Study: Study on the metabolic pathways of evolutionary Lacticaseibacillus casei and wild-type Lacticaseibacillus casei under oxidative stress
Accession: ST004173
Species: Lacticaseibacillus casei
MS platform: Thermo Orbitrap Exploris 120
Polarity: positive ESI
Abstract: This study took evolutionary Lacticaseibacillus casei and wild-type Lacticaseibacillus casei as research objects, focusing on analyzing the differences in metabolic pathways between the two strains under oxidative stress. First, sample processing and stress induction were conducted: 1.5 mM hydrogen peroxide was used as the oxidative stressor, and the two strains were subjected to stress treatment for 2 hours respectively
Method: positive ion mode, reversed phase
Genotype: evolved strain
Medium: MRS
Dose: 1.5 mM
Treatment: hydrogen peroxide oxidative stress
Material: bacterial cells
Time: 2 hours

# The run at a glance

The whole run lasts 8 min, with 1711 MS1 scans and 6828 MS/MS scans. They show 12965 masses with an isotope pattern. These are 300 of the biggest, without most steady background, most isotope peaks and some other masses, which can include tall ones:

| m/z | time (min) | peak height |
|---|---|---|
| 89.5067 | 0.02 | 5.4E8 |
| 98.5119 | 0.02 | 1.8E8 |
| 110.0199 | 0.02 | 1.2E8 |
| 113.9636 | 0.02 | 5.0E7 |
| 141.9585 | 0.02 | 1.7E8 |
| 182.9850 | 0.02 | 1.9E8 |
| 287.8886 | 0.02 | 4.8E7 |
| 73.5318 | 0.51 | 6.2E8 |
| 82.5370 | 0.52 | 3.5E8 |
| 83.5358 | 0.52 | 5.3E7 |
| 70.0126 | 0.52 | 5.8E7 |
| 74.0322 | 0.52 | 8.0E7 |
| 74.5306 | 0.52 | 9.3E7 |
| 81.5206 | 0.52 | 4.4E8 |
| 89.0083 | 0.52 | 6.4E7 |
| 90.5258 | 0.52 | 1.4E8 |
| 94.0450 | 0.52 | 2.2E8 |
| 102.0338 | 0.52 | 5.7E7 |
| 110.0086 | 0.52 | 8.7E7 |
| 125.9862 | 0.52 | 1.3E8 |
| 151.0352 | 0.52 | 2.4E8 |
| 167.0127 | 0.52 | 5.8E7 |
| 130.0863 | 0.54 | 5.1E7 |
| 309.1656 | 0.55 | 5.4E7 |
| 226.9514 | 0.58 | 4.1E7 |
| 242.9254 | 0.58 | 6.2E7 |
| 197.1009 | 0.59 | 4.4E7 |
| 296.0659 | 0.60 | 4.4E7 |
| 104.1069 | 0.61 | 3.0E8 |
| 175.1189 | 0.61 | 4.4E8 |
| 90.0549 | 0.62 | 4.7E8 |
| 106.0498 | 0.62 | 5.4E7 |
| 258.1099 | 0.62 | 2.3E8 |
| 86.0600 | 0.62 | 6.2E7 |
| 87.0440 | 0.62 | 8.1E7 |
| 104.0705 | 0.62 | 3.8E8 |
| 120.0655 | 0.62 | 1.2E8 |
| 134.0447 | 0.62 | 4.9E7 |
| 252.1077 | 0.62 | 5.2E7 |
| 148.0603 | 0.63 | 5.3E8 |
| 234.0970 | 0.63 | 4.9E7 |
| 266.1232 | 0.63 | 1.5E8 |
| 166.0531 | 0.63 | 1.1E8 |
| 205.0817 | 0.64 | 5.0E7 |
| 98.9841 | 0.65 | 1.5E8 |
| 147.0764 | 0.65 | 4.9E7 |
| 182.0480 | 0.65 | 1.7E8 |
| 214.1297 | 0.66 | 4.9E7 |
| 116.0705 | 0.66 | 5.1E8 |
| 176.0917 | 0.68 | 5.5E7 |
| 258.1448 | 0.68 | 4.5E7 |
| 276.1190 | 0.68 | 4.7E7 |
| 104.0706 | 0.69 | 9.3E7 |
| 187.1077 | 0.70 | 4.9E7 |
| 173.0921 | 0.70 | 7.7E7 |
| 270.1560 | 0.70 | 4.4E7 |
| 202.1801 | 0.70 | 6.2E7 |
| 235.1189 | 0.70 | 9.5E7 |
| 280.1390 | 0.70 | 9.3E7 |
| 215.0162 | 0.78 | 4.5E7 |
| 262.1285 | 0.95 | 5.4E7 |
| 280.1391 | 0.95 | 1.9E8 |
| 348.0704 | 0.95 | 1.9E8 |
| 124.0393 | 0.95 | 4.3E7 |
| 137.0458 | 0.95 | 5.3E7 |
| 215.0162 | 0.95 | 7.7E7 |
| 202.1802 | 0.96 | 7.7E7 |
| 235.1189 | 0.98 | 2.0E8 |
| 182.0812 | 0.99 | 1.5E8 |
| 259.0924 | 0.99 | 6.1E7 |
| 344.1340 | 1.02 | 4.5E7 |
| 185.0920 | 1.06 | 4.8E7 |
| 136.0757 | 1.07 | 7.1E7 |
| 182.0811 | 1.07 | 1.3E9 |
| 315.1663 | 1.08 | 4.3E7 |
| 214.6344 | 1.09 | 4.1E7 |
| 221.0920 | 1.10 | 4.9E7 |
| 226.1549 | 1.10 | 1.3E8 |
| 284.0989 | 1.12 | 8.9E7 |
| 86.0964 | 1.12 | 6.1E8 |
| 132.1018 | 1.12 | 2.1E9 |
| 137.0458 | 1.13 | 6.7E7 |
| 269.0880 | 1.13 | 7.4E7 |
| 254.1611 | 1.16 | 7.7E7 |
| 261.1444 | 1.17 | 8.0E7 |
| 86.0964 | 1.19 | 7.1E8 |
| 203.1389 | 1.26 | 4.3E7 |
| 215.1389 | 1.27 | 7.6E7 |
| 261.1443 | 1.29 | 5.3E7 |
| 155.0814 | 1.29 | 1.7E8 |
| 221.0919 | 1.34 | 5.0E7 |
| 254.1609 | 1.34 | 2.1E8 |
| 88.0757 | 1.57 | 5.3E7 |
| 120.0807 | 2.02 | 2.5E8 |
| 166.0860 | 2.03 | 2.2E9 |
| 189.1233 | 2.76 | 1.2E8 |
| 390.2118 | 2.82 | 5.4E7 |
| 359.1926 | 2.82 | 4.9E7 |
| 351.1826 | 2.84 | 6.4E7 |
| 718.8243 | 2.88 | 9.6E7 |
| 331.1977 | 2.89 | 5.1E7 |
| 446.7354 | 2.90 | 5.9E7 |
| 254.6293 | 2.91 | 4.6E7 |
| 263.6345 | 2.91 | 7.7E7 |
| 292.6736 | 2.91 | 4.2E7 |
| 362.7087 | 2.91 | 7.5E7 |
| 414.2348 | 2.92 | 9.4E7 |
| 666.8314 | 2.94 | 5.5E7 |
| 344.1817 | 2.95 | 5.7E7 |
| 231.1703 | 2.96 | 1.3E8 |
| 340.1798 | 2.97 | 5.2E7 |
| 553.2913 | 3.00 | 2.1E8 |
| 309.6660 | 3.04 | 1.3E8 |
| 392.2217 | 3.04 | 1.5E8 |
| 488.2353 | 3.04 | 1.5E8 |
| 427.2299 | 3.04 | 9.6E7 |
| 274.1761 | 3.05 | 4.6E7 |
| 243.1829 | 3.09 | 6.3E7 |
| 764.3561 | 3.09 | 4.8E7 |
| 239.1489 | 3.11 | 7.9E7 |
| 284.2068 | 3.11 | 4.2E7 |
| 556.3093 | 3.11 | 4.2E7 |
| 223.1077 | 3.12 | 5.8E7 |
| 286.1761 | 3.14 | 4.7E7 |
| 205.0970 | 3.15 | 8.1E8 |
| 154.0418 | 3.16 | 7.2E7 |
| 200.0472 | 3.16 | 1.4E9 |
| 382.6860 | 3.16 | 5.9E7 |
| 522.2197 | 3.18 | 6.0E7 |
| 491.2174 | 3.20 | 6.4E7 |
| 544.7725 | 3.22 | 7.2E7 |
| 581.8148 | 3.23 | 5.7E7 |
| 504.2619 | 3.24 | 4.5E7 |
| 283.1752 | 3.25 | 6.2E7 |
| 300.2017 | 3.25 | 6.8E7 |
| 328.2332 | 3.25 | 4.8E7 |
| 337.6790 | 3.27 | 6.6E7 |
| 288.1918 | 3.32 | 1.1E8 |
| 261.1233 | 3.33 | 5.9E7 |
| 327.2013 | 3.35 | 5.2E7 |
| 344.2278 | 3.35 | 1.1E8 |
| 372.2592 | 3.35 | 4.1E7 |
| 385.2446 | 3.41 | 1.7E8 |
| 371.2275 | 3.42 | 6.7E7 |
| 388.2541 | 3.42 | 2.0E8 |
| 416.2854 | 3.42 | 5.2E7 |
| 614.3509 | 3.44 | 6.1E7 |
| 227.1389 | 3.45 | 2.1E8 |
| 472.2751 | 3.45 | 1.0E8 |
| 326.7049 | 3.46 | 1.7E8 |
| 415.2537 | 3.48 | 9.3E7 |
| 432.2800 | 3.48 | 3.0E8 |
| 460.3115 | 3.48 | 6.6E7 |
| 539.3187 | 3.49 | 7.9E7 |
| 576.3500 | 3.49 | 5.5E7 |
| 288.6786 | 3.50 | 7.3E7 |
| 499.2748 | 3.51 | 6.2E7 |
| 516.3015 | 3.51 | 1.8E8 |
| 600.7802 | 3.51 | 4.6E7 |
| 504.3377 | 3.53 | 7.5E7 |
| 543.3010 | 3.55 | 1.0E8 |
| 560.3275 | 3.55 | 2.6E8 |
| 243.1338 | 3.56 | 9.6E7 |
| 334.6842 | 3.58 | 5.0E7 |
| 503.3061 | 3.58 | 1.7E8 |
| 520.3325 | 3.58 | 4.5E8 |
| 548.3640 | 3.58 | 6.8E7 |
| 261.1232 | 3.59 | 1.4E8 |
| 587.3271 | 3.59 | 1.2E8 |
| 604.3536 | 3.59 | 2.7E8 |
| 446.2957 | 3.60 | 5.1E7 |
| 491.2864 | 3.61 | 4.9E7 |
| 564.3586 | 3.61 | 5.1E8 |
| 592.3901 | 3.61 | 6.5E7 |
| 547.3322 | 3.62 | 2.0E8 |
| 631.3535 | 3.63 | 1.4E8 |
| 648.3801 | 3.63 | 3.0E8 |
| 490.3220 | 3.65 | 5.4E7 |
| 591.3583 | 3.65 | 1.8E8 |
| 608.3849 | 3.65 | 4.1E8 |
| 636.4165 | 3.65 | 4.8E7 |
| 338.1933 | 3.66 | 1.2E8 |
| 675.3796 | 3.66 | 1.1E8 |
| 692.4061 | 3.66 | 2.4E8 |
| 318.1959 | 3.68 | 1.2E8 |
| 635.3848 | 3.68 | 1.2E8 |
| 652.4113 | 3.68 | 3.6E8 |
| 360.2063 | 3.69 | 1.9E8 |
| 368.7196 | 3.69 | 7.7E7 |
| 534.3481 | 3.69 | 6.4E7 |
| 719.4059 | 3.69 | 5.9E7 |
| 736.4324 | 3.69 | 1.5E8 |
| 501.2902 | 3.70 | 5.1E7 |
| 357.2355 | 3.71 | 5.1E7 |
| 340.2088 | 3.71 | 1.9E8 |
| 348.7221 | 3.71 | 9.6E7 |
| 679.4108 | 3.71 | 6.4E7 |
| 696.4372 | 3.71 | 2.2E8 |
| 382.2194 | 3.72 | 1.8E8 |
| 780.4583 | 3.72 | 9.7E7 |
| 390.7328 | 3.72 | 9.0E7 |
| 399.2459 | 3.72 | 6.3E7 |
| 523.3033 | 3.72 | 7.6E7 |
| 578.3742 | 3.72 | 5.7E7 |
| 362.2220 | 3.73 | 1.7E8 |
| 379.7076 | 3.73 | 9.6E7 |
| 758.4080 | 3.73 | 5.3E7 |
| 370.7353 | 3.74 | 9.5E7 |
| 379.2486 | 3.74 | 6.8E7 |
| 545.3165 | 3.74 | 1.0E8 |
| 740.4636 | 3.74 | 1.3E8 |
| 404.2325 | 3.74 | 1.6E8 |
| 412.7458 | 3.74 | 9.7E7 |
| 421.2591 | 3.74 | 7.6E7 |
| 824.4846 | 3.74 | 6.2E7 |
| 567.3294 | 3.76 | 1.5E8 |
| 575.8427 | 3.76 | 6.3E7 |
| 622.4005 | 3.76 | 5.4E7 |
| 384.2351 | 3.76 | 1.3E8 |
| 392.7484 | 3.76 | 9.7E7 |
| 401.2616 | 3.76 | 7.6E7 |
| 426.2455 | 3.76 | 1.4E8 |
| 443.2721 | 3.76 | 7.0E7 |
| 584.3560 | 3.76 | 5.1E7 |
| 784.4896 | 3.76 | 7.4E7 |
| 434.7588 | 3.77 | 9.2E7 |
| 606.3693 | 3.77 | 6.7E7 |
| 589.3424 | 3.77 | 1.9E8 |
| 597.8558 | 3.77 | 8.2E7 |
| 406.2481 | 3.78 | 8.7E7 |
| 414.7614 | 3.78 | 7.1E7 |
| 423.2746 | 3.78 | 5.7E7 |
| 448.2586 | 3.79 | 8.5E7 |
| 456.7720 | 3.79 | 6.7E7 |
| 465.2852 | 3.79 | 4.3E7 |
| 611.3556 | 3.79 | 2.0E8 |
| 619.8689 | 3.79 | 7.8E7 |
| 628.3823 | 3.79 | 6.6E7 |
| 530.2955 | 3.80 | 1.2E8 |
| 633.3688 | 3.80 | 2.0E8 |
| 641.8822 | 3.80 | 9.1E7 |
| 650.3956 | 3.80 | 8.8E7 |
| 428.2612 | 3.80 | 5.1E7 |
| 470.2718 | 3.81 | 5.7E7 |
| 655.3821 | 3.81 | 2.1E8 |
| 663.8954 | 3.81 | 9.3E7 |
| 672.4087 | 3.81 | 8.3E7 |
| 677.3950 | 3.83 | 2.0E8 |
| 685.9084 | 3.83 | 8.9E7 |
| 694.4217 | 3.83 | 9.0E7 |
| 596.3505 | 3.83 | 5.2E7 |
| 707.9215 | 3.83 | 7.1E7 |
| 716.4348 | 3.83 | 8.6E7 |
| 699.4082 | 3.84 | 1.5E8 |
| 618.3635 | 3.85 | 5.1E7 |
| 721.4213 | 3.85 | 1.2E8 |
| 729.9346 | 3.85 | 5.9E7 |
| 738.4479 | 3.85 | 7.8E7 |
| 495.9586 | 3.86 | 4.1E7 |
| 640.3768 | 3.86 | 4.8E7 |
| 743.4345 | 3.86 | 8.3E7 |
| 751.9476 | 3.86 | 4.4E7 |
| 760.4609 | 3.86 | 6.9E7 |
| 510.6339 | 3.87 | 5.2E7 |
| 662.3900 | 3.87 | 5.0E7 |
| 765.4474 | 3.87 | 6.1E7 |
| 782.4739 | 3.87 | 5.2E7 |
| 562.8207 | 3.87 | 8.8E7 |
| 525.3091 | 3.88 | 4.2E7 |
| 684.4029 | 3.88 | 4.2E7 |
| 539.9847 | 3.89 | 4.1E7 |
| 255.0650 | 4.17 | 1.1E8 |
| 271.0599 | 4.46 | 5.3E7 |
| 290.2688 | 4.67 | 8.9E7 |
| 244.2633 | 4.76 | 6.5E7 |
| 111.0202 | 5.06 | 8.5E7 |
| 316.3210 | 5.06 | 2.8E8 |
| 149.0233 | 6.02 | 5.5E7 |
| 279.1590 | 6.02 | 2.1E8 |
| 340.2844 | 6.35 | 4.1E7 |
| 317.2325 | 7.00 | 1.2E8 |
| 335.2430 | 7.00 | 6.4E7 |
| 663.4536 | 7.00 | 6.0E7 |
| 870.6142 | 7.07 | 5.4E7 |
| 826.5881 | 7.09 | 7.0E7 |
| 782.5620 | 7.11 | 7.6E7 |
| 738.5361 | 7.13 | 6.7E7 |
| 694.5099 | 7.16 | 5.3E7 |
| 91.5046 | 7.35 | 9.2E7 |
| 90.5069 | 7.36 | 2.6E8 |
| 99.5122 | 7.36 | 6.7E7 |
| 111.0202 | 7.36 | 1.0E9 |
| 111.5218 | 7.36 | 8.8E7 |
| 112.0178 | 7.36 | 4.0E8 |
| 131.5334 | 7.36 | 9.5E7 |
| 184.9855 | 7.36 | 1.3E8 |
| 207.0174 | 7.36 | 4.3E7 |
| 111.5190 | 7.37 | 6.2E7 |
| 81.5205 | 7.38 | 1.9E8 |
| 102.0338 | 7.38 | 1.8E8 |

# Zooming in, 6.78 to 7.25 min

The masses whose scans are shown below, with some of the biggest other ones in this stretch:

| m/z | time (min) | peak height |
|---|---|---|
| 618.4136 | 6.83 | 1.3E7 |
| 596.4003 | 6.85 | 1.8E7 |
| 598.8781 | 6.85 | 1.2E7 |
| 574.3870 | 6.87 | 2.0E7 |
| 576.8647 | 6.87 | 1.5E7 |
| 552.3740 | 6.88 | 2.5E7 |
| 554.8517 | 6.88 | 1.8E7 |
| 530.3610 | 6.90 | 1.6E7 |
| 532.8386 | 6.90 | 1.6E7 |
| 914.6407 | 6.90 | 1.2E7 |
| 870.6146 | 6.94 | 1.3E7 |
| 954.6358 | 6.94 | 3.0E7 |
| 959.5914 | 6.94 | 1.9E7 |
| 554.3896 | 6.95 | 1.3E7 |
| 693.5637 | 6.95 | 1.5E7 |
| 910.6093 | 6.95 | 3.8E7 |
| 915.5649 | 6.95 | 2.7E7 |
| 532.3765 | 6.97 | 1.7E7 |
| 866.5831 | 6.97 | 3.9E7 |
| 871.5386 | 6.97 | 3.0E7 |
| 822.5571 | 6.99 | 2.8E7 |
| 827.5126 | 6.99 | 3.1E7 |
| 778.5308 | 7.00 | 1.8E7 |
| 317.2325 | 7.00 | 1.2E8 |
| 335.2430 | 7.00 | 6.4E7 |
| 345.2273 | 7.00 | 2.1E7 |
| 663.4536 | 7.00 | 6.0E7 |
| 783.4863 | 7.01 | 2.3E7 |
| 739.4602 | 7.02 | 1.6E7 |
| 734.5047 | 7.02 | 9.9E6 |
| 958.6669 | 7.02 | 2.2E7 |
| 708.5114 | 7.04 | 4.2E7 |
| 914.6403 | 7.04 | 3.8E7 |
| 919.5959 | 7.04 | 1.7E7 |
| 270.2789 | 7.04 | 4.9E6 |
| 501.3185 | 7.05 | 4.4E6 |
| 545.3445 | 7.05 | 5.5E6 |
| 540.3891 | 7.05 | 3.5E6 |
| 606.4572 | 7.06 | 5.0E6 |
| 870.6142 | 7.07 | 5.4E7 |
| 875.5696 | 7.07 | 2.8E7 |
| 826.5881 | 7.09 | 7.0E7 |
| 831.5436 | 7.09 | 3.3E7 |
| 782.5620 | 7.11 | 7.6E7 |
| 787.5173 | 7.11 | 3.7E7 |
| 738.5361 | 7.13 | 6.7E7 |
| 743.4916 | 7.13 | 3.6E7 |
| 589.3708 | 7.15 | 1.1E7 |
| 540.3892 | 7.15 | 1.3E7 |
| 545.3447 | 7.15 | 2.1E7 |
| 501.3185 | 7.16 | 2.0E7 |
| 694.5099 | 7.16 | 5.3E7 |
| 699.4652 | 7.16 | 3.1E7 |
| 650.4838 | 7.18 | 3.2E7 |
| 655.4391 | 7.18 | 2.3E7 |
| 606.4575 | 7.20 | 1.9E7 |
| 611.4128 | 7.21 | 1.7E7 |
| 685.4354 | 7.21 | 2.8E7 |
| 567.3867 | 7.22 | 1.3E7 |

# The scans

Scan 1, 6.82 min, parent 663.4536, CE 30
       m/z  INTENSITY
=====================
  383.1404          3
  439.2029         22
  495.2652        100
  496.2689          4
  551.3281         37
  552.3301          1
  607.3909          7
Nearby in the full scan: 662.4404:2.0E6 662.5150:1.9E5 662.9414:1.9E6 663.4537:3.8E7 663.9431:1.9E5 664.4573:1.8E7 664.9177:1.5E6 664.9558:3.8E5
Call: C42H63O4P, seen as [M+H]+. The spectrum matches Tris(2,4-di-tert-butylphenyl)phosphate, O(c1ccc(C(C)(C)C)cc1C(C)(C)C)P(=O)(Oc1ccc(C(C)(C)C)cc1C(C)(C)C)Oc1ccc(C(C)(C)C)cc1C(C)(C)C (MSI level 2). (Organic acids and derivatives / Organic phosphoric acids and derivatives).
Peaks:
383.1404 C22H24O4P+
439.2029 C26H32O4P+
495.2652 C30H40O4P+
551.3281 C34H48O4P+
607.3909 C38H56O4P+ loss of C4H8

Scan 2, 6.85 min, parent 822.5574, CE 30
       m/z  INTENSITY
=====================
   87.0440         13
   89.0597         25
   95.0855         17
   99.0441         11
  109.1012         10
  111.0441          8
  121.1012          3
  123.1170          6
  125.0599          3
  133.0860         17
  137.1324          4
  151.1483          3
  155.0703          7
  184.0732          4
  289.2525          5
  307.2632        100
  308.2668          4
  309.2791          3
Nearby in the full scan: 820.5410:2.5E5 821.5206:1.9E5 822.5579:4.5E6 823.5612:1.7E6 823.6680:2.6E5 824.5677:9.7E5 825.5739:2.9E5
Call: C42H80NO14+; most likely C42H76O14 as [M+NH4]+. No structure assigned.
Peaks:
87.0440 C4H7O2+
89.0597 C4H9O2+
95.0855 C7H11+
99.0441 C5H7O2+
109.1012 C8H13+
111.0441 C6H7O2+
123.1170 C9H15+
133.0860 C6H13O3+
137.1324 C10H17+
155.0703 C8H11O3+
289.2525 C20H33O+
307.2632 C20H35O2+

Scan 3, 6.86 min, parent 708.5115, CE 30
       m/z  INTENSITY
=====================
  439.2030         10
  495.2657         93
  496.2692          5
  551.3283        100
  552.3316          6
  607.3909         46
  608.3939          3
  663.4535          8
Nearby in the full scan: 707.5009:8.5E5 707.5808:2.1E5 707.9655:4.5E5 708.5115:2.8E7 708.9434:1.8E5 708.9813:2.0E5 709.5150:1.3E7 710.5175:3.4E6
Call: Tentative formulas, best first: C44H71NO4P+, score 0.30.

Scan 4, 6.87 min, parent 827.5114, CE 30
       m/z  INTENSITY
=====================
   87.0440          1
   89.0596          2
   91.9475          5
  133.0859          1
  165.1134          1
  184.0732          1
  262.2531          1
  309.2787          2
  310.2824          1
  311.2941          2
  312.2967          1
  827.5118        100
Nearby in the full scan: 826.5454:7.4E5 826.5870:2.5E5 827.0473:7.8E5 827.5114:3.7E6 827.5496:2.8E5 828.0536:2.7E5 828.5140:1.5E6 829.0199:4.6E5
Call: Appears at about the same time as scan 2, and together they fit one molecule, C42H76O14, as [M+NH4]+ there and [M+Na]+ here. That would make the ion C42H76NaO14+.
Peaks:
87.0440 C4H7O2+
89.0596 C4H9O2+
133.0859 C6H13O3+
309.2787 C20H37O2+
311.2941 C20H39O2+
827.5118 precursor

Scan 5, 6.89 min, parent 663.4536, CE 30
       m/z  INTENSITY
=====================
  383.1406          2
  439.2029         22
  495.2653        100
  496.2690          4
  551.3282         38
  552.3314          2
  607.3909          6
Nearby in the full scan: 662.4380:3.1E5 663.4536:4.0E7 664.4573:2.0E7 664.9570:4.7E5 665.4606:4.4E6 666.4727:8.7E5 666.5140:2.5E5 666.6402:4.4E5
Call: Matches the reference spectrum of Tris(2,4-di-tert-butylphenyl)phosphate. Formula C42H63O4P, ion [M+H]+, structure CC(C)(C)c1ccc(OP(=O)(Oc2ccc(C(C)(C)C)cc2C(C)(C)C)Oc2ccc(C(C)(C)C)cc2C(C)(C)C)c(C(C)(C)C)c1. Belongs to Organic acids and derivatives / Organic phosphoric acids and derivatives.
Peaks:
383.1406 C22H24O4P+
439.2029 C26H32O4P+
495.2653 C30H40O4P+
551.3282 C34H48O4P+
607.3909 C38H56O4P+ loss of C4H8

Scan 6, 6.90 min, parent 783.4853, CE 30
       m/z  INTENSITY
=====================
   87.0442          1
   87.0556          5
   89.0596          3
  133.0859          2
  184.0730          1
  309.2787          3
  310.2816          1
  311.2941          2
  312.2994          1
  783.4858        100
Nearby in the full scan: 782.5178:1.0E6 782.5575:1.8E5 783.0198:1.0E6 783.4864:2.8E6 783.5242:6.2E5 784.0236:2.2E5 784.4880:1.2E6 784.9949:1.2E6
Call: By mass alone: 133.0859 C6H13O3+, 89.0596 C4H9O2+, 87.0556 C3H7N2O+, 87.0442 C4H7O2+.

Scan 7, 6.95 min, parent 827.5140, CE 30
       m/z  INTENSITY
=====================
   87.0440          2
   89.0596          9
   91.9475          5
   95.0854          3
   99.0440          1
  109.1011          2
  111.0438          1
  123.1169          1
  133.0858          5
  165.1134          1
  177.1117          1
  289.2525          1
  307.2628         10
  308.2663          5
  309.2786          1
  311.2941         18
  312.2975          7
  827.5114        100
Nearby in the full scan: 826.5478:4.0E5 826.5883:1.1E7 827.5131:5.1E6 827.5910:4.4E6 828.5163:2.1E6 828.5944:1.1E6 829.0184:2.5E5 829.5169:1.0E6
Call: Comes out with scan 2, and the two masses fit one molecule, C42H76O14, as [M+NH4]+ there and [M+Na]+ here. So this ion is probably C42H76NaO14+.
Peaks:
87.0440 C4H7O2+
89.0596 C4H9O2+
95.0854 C7H11+
99.0440 C5H7O2+
109.1011 C8H13+
111.0438 C6H7O2+
123.1169 C9H15+
133.0858 C6H13O3+
177.1117 C8H17O4+
289.2525 C20H33O+
307.2628 C20H35O2+
311.2941 C20H39O2+
827.5114 precursor

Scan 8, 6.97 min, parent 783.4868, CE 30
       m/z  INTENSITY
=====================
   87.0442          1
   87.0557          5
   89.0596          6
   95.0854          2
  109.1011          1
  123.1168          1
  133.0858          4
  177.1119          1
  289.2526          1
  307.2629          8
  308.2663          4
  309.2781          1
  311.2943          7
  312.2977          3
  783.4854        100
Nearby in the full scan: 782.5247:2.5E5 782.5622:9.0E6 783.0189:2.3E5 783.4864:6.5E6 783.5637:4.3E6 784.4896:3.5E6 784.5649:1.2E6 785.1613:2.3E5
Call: By mass alone: 133.0858 C6H13O3+, 123.1168 C9H15+, 109.1011 C8H13+, 95.0854 C7H11+, 89.0596 C4H9O2+, 87.0557 C3H7N2O+, 87.0442 C4H7O2+.

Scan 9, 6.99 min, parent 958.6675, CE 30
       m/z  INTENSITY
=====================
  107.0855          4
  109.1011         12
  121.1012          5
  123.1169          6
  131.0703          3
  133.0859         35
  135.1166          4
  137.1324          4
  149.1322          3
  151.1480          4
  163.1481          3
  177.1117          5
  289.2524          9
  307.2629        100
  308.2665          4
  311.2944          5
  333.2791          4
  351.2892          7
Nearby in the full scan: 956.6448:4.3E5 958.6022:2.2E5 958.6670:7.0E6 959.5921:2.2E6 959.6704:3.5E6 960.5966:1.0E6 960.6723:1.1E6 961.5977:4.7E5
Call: By mass alone: 133.0859 C6H13O3+, 123.1169 C9H15+, 109.1011 C8H13+.

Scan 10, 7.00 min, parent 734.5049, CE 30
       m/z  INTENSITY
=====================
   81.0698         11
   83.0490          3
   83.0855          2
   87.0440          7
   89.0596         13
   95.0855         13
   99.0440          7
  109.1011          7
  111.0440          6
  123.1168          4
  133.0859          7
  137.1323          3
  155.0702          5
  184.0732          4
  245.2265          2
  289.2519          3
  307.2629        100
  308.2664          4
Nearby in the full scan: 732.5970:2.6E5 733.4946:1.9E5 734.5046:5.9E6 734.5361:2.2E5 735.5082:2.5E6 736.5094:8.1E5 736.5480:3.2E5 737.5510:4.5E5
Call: Best ion formula, uncertain: C38H72NO12+.
Peaks:
81.0698 C6H9+
87.0440 C4H7O2+
89.0596 C4H9O2+
95.0855 C7H11+
99.0440 C5H7O2+
109.1011 C8H13+
111.0440 C6H7O2+
123.1168 C9H15+
133.0859 C6H13O3+
155.0702 C8H11O3+
307.2629 C20H35O2+

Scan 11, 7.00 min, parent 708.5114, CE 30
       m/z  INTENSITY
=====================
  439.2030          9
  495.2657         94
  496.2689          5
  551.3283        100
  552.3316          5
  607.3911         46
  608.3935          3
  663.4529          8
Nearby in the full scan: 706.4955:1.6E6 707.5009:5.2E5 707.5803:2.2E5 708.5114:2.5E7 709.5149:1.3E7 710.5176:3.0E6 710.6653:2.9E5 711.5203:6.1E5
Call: Tentative formulas, best first: C44H71NO4P+, score 0.32.

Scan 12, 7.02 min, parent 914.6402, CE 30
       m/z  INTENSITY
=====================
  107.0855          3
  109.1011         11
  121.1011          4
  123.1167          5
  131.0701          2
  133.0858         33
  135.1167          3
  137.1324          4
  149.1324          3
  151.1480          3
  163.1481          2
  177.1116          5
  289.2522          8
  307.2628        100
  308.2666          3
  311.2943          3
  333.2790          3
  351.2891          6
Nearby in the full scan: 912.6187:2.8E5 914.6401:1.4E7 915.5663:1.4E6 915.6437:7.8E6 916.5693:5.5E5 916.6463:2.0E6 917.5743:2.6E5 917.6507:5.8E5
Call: By mass alone: 133.0858 C6H13O3+, 123.1167 C9H15+, 109.1011 C8H13+.

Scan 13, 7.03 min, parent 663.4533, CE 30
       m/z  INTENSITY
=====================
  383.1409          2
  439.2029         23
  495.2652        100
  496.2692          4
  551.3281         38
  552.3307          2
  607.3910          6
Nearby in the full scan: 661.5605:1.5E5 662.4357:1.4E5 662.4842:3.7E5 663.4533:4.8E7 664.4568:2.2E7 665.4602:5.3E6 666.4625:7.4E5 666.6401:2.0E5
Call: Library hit: Tris(2,4-di-tert-butylphenyl)phosphate; C42H63O4P; [M+H]+; CC(C)(C)c1ccc(OP(=O)(Oc2ccc(C(C)(C)C)cc2C(C)(C)C)Oc2ccc(C(C)(C)C)cc2C(C)(C)C)c(C(C)(C)C)c1. Class: Organic phosphoric acids and derivatives.
Peaks:
383.1409 C22H24O4P+
439.2029 C26H32O4P+
495.2652 C30H40O4P+
551.3281 C34H48O4P+
607.3910 C38H56O4P+ loss of C4H8

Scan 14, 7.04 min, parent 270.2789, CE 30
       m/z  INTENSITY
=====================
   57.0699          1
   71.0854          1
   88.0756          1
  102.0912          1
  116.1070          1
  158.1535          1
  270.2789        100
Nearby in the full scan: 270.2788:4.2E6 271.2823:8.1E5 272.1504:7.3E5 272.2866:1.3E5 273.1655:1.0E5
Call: [M+H]+ of C17H35NO; a weak lead is Heptadecanamide, CCCCCCCCCCCCCCCCC(N)=O or something close to it. Class: Fatty Acyls.
Peaks:
57.0699 C4H9+
71.0854 C5H11+
88.0756 C4H10NO+
102.0912 C5H12NO+
116.1070 C6H14NO+
158.1535 C9H20NO+
270.2789 precursor

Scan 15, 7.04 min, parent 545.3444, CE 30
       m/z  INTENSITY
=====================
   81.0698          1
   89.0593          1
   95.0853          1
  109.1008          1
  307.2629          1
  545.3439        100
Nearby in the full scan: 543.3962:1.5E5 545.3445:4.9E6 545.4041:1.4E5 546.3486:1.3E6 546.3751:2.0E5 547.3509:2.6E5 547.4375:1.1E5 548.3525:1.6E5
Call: Tentatively CC(C)C1=CC2=CCC3C(C)(C(=O)OCCOCCOCCOCCOCCO)CCCC3(C)C2CC1 (C30H50O7, [M+Na]+). This ion alone may not settle the call.
Peaks:
81.0698 C6H9+
95.0853 C7H11+
109.1008 C8H13+
307.2629 C20H35O2+
545.3439 precursor

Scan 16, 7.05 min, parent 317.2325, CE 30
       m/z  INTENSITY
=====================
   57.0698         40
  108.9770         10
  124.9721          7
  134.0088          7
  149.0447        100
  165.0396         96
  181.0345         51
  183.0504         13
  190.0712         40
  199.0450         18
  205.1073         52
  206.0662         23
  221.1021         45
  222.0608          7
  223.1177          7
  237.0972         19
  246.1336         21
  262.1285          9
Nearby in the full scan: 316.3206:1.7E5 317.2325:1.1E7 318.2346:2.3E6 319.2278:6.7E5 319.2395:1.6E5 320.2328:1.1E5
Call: By mass alone: 149.0447 C5H9O5+, 57.0698 C4H9+.

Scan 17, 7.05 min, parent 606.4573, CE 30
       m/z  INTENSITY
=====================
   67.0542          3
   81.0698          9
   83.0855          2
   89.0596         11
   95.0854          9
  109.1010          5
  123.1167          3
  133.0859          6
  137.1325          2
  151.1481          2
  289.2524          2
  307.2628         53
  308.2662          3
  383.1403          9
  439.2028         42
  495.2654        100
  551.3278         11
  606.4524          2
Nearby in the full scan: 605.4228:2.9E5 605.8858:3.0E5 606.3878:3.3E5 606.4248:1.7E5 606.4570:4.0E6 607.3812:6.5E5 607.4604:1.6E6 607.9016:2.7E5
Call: Ion formula C32H64NO9+; adduct and structure open. This scan alone may not settle the call. Much of the strong signal is not assigned to this ion.

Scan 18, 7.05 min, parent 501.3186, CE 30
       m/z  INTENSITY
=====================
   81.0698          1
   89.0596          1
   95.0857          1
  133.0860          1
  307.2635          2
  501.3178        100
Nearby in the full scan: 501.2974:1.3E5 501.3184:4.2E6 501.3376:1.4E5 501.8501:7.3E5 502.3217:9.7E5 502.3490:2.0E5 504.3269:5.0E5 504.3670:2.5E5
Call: C28H46NaO6+; most likely C28H46O6 as [M+Na]+. No structure assigned. Class: Prenol lipids. This ion alone may not settle the call.
Peaks:
81.0698 C6H9+
95.0857 C7H11+
307.2635 C20H35O2+
501.3178 precursor

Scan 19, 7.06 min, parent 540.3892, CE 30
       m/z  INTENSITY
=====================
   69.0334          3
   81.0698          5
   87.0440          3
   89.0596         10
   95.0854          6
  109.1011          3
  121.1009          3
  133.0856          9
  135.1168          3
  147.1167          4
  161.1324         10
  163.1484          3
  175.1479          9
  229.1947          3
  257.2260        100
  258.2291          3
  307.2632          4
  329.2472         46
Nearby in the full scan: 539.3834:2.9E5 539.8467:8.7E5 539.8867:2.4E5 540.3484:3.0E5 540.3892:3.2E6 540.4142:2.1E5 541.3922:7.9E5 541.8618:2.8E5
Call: Comes out with scan 15, and together they fit one molecule, C30H50O7, as [M+Na]+ there and [M+NH4]+ here. Tentatively CC(C)C1=CC2=CCC3C(C)(C(=O)OCCOCCOCCOCCOCCO)CCCC3(C)C2CC1 (C30H50O7, [M+NH4]+). Class: Prenol lipids.
Candidates for C30H50O7 [M+NH4]+, with the chance of each:
70% CC(C)C1=CC2=CCC3C(C)(C(=O)OCCOCCOCCOCCOCCO)CCCC3(C)C2CC1
30% something else
Peaks:
81.0698 C6H9+
95.0854 C7H11+
161.1324 C12H17+
175.1479 C13H19+
257.2260 C19H29+

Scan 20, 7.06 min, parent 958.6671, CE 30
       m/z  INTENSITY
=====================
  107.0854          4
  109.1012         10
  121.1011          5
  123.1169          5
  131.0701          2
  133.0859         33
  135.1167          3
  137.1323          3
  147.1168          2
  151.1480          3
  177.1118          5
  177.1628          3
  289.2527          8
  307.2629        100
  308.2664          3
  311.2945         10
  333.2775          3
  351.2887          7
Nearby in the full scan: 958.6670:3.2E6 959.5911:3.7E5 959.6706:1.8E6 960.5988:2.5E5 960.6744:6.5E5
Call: By mass alone: 133.0859 C6H13O3+, 123.1169 C9H15+, 109.1012 C8H13+.

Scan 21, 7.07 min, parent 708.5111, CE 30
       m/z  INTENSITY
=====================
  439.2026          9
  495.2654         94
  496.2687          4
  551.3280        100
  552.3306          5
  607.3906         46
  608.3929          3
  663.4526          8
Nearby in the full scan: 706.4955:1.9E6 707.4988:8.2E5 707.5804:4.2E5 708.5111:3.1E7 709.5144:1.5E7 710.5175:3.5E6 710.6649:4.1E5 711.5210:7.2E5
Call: Tentative formulas, best first: C44H71NO4P+, score 0.33.

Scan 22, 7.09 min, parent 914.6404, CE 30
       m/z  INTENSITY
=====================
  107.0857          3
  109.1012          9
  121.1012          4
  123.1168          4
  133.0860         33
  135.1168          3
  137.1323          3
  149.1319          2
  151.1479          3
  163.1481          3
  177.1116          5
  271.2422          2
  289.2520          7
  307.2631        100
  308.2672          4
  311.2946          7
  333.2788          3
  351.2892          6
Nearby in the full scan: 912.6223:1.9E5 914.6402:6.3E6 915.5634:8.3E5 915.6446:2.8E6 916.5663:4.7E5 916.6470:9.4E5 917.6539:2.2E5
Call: By mass alone: 133.0860 C6H13O3+, 109.1012 C8H13+.

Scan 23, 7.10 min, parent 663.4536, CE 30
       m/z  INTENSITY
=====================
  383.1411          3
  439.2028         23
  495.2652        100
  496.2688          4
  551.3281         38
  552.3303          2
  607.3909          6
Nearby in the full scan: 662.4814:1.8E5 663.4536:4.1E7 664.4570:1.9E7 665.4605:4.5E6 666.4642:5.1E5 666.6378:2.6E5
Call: Neutral formula C42H63O4P ([M+H]+); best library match Tris(2,4-di-tert-butylphenyl)phosphate, SMILES CC(C)(C)c1ccc(OP(=O)(Oc2ccc(C(C)(C)C)cc2C(C)(C)C)Oc2ccc(C(C)(C)C)cc2C(C)(C)C)c(C(C)(C)C)c1. Compound class: Organic phosphoric acids and derivatives.
Peaks:
383.1411 C22H24O4P+
439.2028 C26H32O4P+
495.2652 C30H40O4P+
551.3281 C34H48O4P+
607.3909 C38H56O4P+ loss of C4H8

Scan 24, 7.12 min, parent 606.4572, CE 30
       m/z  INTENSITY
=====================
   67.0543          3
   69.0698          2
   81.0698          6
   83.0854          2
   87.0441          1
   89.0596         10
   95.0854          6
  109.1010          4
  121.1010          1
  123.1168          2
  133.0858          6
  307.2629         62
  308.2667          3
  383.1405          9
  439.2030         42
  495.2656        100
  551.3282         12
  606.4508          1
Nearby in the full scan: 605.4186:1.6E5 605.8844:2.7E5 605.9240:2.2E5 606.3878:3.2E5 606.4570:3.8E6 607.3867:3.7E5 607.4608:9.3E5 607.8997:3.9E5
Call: Ion formula C32H64NO9+; adduct and structure open. This scan alone may not settle the call. Much of the strong signal is not assigned to this ion.

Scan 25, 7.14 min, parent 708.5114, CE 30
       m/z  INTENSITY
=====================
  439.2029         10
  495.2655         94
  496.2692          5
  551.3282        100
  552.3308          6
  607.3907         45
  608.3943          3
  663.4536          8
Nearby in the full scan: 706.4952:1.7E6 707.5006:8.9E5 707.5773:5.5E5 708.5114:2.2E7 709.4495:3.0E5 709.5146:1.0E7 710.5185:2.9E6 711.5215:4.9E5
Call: Tentative formulas, best first: C44H71NO4P+, score 0.38.

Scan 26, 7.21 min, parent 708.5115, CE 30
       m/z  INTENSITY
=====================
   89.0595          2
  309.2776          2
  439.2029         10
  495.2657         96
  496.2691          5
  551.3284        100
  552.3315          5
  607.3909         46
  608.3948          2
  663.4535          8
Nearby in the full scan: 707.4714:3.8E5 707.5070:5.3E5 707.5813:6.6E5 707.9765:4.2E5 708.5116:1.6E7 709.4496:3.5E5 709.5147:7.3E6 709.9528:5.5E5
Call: Tentative formulas, best first: C44H71NO4P+, score 0.39.

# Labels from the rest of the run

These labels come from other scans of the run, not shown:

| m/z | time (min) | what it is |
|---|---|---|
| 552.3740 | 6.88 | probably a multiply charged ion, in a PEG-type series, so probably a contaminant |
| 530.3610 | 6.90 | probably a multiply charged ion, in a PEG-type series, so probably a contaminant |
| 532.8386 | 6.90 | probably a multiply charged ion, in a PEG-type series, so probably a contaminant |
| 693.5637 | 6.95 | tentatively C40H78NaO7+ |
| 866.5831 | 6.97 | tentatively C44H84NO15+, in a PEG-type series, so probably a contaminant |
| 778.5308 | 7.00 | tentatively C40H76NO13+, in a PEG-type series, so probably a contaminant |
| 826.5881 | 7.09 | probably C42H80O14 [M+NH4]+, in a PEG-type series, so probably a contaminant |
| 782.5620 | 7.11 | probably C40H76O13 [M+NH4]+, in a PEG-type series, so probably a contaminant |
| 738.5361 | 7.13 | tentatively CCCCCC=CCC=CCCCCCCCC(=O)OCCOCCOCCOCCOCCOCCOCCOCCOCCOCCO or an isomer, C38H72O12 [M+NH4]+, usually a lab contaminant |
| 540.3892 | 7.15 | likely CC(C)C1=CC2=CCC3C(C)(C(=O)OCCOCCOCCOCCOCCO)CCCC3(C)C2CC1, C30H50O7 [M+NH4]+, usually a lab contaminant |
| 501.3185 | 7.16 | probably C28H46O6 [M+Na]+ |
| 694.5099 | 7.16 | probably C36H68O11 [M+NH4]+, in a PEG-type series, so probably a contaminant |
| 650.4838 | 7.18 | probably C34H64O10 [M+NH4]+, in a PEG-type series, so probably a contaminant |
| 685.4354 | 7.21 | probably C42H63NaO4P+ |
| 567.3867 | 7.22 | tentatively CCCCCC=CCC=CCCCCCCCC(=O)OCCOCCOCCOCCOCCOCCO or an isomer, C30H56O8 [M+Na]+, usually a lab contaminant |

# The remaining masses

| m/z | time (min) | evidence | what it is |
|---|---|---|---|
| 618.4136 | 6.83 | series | likely an ethoxylated polymer, in a series with steps of C2H4O |
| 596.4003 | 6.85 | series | likely an ethoxylated polymer, in a series with steps of C2H4O |
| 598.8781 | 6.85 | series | likely an ethoxylated polymer, in a series with steps of C2H4O |
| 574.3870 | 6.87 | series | likely an ethoxylated polymer, in a series with steps of C2H4O |
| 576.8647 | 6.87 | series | likely an ethoxylated polymer, in a series with steps of C2H4O |
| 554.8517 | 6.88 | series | likely an ethoxylated polymer, in a series with steps of C2H4O |
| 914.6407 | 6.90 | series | likely an ethoxylated polymer, in a series with steps of C2H4O |
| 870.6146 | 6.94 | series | likely an ethoxylated polymer, in a series with steps of C2H4O |
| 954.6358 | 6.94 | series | likely an ethoxylated polymer, in a series with steps of C2H4O |
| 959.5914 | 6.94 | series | likely an ethoxylated polymer, in a series with steps of C2H4O |
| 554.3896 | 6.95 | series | likely an ethoxylated polymer, in a series with steps of C2H4O |
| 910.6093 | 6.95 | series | likely an ethoxylated polymer, in a series with steps of C2H4O |
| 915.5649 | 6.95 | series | likely an ethoxylated polymer, in a series with steps of C2H4O |
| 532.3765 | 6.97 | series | likely an ethoxylated polymer, in a series with steps of C2H4O |
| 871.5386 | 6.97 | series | likely an ethoxylated polymer, in a series with steps of C2H4O |
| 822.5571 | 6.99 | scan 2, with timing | probably [M+NH4]+ of the molecule that gives 827.5126 (C42H76O14), in a PEG-type series, so probably a contaminant |
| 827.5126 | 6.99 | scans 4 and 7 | probably C42H76O14 [M+Na]+, in a PEG-type series, so probably a contaminant |
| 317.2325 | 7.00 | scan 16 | unassigned |
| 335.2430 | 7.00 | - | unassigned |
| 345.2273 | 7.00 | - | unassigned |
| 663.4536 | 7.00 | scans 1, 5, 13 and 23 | putatively Tris(2,4-di-tert-butylphenyl)phosphate, C42H63O4P [M+H]+, usually a lab contaminant |
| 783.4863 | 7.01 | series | likely an ethoxylated polymer, in a series with steps of C2H4O |
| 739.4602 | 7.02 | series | likely an ethoxylated polymer, in a series with steps of C2H4O |
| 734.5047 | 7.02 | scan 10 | tentatively C38H72NO12+, in a PEG-type series, so probably a contaminant |
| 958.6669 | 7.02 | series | likely an ethoxylated polymer, in a series with steps of C2H4O |
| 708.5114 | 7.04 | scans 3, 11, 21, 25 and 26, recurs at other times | unassigned (perhaps background, or a peak's tail) |
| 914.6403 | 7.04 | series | likely an ethoxylated polymer, in a series with steps of C2H4O |
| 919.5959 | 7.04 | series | likely an ethoxylated polymer, in a series with steps of C2H4O |
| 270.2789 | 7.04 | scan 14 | tentatively Heptadecanamide or an isomer, C17H35NO [M+H]+, usually a lab contaminant |
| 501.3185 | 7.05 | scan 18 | probably C28H46O6 [M+Na]+ |
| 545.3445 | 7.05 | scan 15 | tentatively CC(C)C1=CC2=CCC3C(C)(C(=O)OCCOCCOCCOCCOCCO)CCCC3(C)C2CC1, C30H50O7 [M+Na]+, usually a lab contaminant |
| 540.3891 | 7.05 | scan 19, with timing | probably [M+NH4]+ of the molecule that gives 545.3445 (C30H50O7), usually a lab contaminant |
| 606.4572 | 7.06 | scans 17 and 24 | probably C32H64NO9+ (the spectrum may be mixed) |
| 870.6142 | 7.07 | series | likely an ethoxylated polymer, in a series with steps of C2H4O |
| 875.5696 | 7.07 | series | likely an ethoxylated polymer, in a series with steps of C2H4O |
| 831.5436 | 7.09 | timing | probably [M+Na]+ of the molecule that gives 826.5881 (C42H80O14), in a PEG-type series, so probably a contaminant |
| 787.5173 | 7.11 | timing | probably [M+Na]+ of the molecule that gives 782.5620 (C40H76O13), in a PEG-type series, so probably a contaminant |
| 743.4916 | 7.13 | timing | probably [M+Na]+ of the molecule that gives 738.5361 (C38H72O12), usually a lab contaminant |
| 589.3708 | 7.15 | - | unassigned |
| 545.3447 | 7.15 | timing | probably [M+Na]+ of the molecule that gives 540.3892 (C30H50O7), usually a lab contaminant |
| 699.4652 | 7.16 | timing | probably [M+Na]+ of the molecule that gives 694.5099 (C36H68O11), in a PEG-type series, so probably a contaminant |
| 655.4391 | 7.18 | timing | probably [M+Na]+ of the molecule that gives 650.4838 (C34H64O10), in a PEG-type series, so probably a contaminant |
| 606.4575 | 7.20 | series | likely an ethoxylated polymer, in a series with steps of C2H4O |
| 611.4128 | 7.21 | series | likely an ethoxylated polymer, in a series with steps of C2H4O |

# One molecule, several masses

- At 6.99 min, 2 masses probably come from one molecule, C42H76O14, in a PEG-type series, so probably a contaminant: 827.5126 [M+Na]+ and 822.5571 [M+NH4]+.
- At 7.05 min, 2 masses probably come from one molecule, tentatively CC(C)C1=CC2=CCC3C(C)(C(=O)OCCOCCOCCOCCOCCO)CCCC3(C)C2CC1 (C30H50O7), usually a lab contaminant: 545.3445 [M+Na]+ and 540.3891 [M+NH4]+.
- At 7.09 min, 2 masses probably come from one molecule, C42H80O14, in a PEG-type series, so probably a contaminant: 826.5881 [M+NH4]+ and 831.5436 [M+Na]+.
- At 7.11 min, 2 masses probably come from one molecule, C40H76O13, in a PEG-type series, so probably a contaminant: 782.5620 [M+NH4]+ and 787.5173 [M+Na]+.
- At 7.13 min, 2 masses probably come from one molecule, tentatively CCCCCC=CCC=CCCCCCCCC(=O)OCCOCCOCCOCCOCCOCCOCCOCCOCCOCCO or an isomer (C38H72O12), usually a lab contaminant: 738.5361 [M+NH4]+ and 743.4916 [M+Na]+.
- At 7.15 min, 2 masses probably come from one molecule, likely CC(C)C1=CC2=CCC3C(C)(C(=O)OCCOCCOCCOCCOCCO)CCCC3(C)C2CC1 (C30H50O7), usually a lab contaminant: 540.3892 [M+NH4]+ and 545.3447 [M+Na]+.
- At 7.16 min, 2 masses probably come from one molecule, C36H68O11, in a PEG-type series, so probably a contaminant: 694.5099 [M+NH4]+ and 699.4652 [M+Na]+.
- At 7.18 min, 2 masses probably come from one molecule, C34H64O10, in a PEG-type series, so probably a contaminant: 650.4838 [M+NH4]+ and 655.4391 [M+Na]+.